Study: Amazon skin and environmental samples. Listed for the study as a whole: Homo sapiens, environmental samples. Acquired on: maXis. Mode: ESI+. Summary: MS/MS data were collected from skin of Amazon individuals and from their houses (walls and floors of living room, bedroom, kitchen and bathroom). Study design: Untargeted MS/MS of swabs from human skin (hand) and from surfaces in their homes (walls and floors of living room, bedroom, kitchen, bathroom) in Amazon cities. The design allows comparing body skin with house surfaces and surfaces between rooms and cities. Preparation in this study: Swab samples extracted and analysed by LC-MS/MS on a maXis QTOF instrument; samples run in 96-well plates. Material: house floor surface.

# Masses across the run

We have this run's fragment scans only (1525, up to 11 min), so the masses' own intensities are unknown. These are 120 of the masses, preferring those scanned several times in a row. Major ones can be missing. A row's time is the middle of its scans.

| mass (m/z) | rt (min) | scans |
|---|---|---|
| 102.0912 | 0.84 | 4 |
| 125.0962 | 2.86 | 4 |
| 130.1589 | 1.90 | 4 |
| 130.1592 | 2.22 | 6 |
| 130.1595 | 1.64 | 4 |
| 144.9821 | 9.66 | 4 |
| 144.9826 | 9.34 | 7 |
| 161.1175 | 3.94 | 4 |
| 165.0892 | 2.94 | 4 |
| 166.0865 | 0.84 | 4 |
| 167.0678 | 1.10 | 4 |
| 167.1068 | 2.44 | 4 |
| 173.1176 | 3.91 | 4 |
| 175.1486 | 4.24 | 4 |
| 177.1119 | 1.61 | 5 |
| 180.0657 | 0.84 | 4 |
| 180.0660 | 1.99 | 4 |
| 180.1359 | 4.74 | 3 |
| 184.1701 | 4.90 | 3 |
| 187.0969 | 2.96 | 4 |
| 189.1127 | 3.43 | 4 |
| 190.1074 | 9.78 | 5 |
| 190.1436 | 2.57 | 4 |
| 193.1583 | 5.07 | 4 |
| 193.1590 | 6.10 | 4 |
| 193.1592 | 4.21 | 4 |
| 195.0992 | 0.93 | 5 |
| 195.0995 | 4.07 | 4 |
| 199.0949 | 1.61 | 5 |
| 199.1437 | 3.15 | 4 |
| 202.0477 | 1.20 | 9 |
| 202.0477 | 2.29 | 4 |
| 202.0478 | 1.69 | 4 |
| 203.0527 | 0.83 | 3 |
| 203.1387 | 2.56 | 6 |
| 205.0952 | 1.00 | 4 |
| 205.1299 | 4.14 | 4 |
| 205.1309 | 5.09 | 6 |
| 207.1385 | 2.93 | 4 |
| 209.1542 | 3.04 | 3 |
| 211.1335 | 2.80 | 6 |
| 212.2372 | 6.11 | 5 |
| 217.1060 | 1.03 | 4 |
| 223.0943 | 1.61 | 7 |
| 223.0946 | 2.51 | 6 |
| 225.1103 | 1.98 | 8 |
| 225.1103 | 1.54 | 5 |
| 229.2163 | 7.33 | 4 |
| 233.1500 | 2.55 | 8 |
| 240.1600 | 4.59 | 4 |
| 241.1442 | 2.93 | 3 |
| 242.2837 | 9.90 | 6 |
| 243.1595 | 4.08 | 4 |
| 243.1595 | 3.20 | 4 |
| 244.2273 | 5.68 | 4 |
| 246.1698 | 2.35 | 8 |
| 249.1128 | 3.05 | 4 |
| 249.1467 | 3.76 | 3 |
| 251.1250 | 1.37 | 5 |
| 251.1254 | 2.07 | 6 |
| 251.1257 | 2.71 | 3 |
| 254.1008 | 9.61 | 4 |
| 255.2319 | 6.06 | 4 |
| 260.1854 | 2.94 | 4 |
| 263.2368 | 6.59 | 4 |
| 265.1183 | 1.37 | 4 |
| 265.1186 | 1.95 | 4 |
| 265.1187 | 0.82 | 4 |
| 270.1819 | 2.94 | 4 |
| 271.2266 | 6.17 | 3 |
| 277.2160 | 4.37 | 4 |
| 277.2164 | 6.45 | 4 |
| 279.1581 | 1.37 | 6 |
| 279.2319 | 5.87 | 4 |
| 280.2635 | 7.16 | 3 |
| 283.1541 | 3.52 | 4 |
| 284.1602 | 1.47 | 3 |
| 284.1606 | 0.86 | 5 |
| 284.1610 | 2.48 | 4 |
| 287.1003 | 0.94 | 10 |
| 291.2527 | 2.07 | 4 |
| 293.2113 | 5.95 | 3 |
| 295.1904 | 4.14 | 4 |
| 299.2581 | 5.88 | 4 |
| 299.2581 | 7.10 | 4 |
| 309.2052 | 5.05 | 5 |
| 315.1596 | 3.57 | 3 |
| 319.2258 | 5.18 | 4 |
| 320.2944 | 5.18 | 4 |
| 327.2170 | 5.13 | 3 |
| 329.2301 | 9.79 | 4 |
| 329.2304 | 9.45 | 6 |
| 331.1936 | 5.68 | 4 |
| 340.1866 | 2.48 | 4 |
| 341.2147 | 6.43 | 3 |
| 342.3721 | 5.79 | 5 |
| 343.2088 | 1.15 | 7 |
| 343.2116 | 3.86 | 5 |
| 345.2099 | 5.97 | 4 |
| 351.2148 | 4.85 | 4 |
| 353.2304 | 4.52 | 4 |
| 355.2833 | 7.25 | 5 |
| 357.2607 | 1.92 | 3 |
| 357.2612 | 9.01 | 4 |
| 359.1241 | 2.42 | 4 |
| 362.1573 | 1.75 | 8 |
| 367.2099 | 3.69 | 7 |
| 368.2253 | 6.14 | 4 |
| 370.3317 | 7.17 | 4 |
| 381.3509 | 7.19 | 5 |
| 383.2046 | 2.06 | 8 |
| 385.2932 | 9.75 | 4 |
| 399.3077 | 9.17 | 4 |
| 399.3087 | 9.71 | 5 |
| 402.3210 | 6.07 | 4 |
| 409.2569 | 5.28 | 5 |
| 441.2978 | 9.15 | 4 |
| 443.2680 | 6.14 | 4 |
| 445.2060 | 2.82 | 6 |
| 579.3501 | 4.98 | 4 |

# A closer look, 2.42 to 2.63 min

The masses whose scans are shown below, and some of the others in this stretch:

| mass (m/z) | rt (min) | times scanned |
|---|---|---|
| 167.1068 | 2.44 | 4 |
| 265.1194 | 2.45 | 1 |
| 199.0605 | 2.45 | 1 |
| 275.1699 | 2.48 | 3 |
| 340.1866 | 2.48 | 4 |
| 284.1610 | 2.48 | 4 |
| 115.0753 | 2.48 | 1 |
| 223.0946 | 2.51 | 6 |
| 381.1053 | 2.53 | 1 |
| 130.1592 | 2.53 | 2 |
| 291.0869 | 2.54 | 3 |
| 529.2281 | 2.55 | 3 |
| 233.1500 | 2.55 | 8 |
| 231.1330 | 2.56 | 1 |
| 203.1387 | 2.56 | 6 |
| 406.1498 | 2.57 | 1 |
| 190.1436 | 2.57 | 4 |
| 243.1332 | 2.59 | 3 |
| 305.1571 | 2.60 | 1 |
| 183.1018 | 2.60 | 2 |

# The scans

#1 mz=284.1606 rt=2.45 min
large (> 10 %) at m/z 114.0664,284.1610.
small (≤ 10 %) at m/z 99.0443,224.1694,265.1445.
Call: By mass alone: 99.0443 C5H7O2+. Tentative formulas, best first: C13H22N3O4+ 0.47. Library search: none.

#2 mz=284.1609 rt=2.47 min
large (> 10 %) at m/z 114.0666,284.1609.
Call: Tentative composition C13H22N3O4+. This spectrum alone may not be enough to confirm it.
Assigned peaks:
- 114.0666 C4H8N3O+
- 284.1609 C13H22N3O4+ (precursor)
Structure candidates for C13H21N3O4 [M+H]+, most likely first:
- 0.09 Pro-Ala-Pro, CC(NC(=O)C1CCCN1)C(=O)N1CCCC1C(=O)O
- 0.05 Ala-Pro-Pro, CC(N)C(=O)N1CCCC1C(=O)N1CCCC1C(=O)O
- 0.86 not listed

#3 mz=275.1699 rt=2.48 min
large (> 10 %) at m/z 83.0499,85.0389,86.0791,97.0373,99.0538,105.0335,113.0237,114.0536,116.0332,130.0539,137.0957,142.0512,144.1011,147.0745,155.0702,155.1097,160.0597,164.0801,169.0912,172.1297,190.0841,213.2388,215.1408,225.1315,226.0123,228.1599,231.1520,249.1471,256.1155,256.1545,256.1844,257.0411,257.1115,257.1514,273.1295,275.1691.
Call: By mass alone: 116.0332 C4H6NO3+, 85.0389 C3H5N2O+, 83.0499 C5H7O+. Formula: undetermined. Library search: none.

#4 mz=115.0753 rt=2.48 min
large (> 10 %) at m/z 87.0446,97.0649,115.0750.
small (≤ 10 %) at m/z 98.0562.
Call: Likely formula C6H10O2 ([M+H]+, ion C6H11O2+).
Assigned peaks:
- 87.0446 C4H7O2+ loss of C2H4
- 97.0649 C6H9O+ loss of H2O
- 115.0750 C6H11O2+ (precursor)
Structure candidates for C6H10O2 [M+H]+, most likely first:
- 0.08 Ethyl crotonate, CC=CC(=O)OCC
- 0.04 3-hexenoic acid, CCC=CCC(=O)O
- 0.03 Ethyl methacrylate, C=C(C)C(=O)OCC
- 0.03 Cyclopentanecarboxylic acid, O=C(O)C1CCCC1
- 0.82 not listed

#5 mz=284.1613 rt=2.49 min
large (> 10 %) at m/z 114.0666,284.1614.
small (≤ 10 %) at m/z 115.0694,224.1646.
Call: Tentative formulas, best first: C13H22N3O4+ 0.85. The first would be C13H21N3O4 as [M+H]+. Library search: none.

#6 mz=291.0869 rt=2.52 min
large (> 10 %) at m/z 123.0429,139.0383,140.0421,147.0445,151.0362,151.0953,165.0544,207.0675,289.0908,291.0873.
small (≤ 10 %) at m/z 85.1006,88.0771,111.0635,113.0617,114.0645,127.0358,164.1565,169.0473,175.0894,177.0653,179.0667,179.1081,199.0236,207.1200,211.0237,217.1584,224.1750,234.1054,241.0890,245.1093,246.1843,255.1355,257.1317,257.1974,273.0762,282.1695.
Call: Tentatively epicatechin, Oc1cc(O)c2c(c1)OC(c1ccc(O)c(O)c1)C(O)C2 or a related isomer (C15H14O6, [M+H]+). Likely class: Flavonoids.
Assigned peaks:
- 139.0383 C7H7O3+
- 147.0445 C9H7O2+
- 165.0544 C9H9O3+
- 199.0236 C8H7O6+ loss of C7H8
- 211.0237 C9H7O6+ loss of C6H8
- 273.0762 C15H13O5+ loss of H2O
- 291.0873 C15H15O6+ (precursor)
Structure candidates for C15H14O6 [M+H]+, most likely first:
- 0.32 epicatechin, Oc1cc(O)c2c(c1)OC(c1ccc(O)c(O)c1)C(O)C2
- 0.05 O=C1C=CC(C2Oc3cc(O)cc(O)c3CC2O)CC1=O
- 0.04 2-(2,3-dihydroxyphenyl)-3,4-dihydro-2H-chromene-3,5,7-triol, Oc1cc(O)c2c(c1)OC(c1cccc(O)c1O)C(O)C2
- 0.59 not listed

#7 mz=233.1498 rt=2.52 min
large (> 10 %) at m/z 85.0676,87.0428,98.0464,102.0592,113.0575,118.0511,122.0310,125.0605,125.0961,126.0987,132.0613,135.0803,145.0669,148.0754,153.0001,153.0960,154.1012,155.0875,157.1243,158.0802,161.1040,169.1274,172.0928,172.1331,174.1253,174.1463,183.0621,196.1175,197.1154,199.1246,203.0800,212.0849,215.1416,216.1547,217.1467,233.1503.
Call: Likely formula C10H20N2O4 ([M+H]+, ion C10H21N2O4+).

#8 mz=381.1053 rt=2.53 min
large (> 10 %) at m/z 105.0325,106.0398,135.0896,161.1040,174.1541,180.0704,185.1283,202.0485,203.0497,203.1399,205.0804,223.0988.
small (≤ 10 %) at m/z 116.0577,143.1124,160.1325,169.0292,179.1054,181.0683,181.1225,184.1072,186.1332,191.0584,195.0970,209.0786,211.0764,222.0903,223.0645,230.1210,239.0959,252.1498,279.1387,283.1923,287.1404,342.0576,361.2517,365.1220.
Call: The ion is C18H18N2NaO6+. This ion alone may not settle the call.
Assigned peaks:
- 105.0325 C7H5O+
- 135.0896 C6H12N2Na+
- 191.0584 C11H8N2Na+
- 202.0485 C9H9NNaO3+
- 211.0764 C14H11O2+
- 223.0988 C15H13NO+•

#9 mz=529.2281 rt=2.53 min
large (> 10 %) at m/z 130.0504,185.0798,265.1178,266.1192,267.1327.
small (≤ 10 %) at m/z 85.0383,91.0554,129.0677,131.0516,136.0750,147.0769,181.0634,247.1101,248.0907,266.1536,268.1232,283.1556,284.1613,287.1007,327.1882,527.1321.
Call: The ion is C26H33N4O8+. Likely class: Carboxylic acids and derivatives.
Assigned peaks:
- 130.0504 C5H8NO3+
- 136.0750 C8H10NO+
- 147.0769 C5H11N2O3+
- 265.1178 C13H17N2O4+
- 266.1536 C18H20NO+
- 267.1327 C13H19N2O4+
- 284.1613 C13H22N3O4+

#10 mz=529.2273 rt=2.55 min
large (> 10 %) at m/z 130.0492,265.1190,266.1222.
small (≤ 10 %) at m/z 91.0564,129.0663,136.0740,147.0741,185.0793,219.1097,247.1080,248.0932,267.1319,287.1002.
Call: The ion is C26H33N4O8+. Likely class: Carboxylic acids and derivatives.
Assigned peaks:
- 129.0663 C5H9N2O2+
- 130.0492 C5H8NO3+
- 219.1097 C7H15N4O4+
- 247.1080 C13H15N2O3+
- 248.0932 C13H14NO4+
- 265.1190 C13H17N2O4+

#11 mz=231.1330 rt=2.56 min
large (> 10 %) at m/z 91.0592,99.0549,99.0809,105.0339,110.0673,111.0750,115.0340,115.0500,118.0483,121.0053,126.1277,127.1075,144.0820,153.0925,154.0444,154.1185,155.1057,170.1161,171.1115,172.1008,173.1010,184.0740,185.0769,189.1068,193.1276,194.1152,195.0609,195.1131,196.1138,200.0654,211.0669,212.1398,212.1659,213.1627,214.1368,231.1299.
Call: Neutral losses: C2H4O2 to 171.1115. By mass alone: 126.1277 C8H16N+, 115.0500 C4H7N2O2+, 99.0809 C6H11O+, 99.0549 C4H7N2O+. Formula: undetermined. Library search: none.

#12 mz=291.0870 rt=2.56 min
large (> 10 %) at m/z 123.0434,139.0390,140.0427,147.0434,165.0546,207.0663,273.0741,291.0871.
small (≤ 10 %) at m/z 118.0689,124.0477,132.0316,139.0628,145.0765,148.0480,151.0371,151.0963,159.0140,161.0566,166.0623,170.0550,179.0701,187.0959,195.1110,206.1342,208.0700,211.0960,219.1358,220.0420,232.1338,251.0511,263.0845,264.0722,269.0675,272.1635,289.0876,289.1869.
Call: The ion is C15H15O6+. Likely class: Flavonoids.
Assigned peaks:
- 123.0434 C7H7O2+
- 139.0390 C7H7O3+
- 147.0434 C9H7O2+
- 165.0546 C9H9O3+
- 179.0701 C10H11O3+
- 207.0663 C11H11O4+ loss of C4H4O2
- 273.0741 C15H13O5+ loss of H2O
- 291.0871 C15H15O6+ (precursor)
Structure candidates for C15H14O6 [M+H]+, most likely first:
- 0.24 epicatechin, Oc1cc(O)c2c(c1)OC(c1ccc(O)c(O)c1)C(O)C2
- 0.07 2-(2,3-dihydroxyphenyl)-3,4-dihydro-2H-chromene-3,5,7-triol, Oc1cc(O)c2c(c1)OC(c1cccc(O)c1O)C(O)C2
- 0.69 not listed

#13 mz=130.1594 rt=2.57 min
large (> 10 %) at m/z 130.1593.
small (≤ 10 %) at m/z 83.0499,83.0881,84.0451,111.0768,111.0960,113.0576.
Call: Tentative composition C8H20N+.

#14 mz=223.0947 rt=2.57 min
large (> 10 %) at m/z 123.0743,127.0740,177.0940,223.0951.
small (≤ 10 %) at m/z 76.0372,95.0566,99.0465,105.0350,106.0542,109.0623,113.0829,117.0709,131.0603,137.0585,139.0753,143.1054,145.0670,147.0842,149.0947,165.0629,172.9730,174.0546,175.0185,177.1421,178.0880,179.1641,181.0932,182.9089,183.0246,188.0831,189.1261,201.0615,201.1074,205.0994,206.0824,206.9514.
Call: Tentative composition C10H16NaO4+. A better scan would help confirm this.

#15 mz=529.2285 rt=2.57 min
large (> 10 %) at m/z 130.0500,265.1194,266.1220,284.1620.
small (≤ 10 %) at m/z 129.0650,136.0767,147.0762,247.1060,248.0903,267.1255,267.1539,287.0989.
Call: The ion is C26H33N4O8+. Likely class: Carboxylic acids and derivatives.
Assigned peaks:
- 129.0650 C5H9N2O2+
- 130.0500 C5H8NO3+
- 136.0767 C8H10NO+
- 147.0762 C5H11N2O3+
- 265.1194 C13H17N2O4+
- 267.1539 C10H23N2O6+
- 287.0989 C10H15N4O6+

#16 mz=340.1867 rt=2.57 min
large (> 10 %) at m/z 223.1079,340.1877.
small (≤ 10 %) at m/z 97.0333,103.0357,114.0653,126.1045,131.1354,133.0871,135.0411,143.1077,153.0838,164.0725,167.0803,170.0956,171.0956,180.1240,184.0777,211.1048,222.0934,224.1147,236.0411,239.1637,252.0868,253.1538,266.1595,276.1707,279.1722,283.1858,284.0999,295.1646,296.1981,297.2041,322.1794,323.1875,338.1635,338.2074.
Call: Neutral losses: CH3NO to 295.1646, CH2O2 + H2O to 276.1707. By mass alone: 143.1077 C8H15O2+, 114.0653 C4H8N3O+. Formula: undetermined. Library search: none.

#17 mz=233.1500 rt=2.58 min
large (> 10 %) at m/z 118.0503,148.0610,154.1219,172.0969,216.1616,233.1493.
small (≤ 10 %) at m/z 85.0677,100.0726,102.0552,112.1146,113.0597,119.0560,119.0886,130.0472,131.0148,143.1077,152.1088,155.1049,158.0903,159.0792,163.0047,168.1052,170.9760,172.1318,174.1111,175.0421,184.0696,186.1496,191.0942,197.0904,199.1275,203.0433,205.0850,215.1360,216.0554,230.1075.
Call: By mass alone: 143.1077 C8H15O2+, 118.0503 C4H8NO3+, 102.0552 C4H8NO2+. Formula: undetermined. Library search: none.

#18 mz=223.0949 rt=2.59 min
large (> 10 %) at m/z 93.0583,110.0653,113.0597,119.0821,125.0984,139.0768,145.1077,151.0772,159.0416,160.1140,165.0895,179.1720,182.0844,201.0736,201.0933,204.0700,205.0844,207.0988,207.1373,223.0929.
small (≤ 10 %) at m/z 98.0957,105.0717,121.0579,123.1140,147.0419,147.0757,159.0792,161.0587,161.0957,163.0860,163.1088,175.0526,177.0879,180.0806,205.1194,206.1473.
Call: Tentative composition C10H16NaO4+. A better scan would help confirm this.

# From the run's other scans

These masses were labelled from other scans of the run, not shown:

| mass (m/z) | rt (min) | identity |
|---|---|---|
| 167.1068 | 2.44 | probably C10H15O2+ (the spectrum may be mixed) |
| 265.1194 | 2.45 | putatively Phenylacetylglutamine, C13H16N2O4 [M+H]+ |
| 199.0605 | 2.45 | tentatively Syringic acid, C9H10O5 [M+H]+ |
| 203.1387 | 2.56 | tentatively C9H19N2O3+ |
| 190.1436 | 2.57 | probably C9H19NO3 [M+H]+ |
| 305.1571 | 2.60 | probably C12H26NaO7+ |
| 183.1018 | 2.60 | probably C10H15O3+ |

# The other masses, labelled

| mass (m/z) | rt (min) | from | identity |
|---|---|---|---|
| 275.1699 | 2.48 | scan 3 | unassigned |
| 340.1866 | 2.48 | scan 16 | unassigned |
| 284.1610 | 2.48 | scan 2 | tentatively C13H22N3O4+ |
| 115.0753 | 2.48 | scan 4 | probably C6H10O2 [M+H]+ |
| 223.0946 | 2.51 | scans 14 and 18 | tentatively C10H16NaO4+ |
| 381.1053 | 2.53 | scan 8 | probably C18H18N2NaO6+ |
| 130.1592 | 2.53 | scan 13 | tentatively C8H20N+ |
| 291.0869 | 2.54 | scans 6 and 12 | tentatively epicatechin or an isomer, C15H14O6 [M+H]+ |
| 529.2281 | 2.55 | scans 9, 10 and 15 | C26H33N4O8+ |
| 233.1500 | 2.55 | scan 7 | probably C10H20N2O4 [M+H]+ |
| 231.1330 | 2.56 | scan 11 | unassigned |
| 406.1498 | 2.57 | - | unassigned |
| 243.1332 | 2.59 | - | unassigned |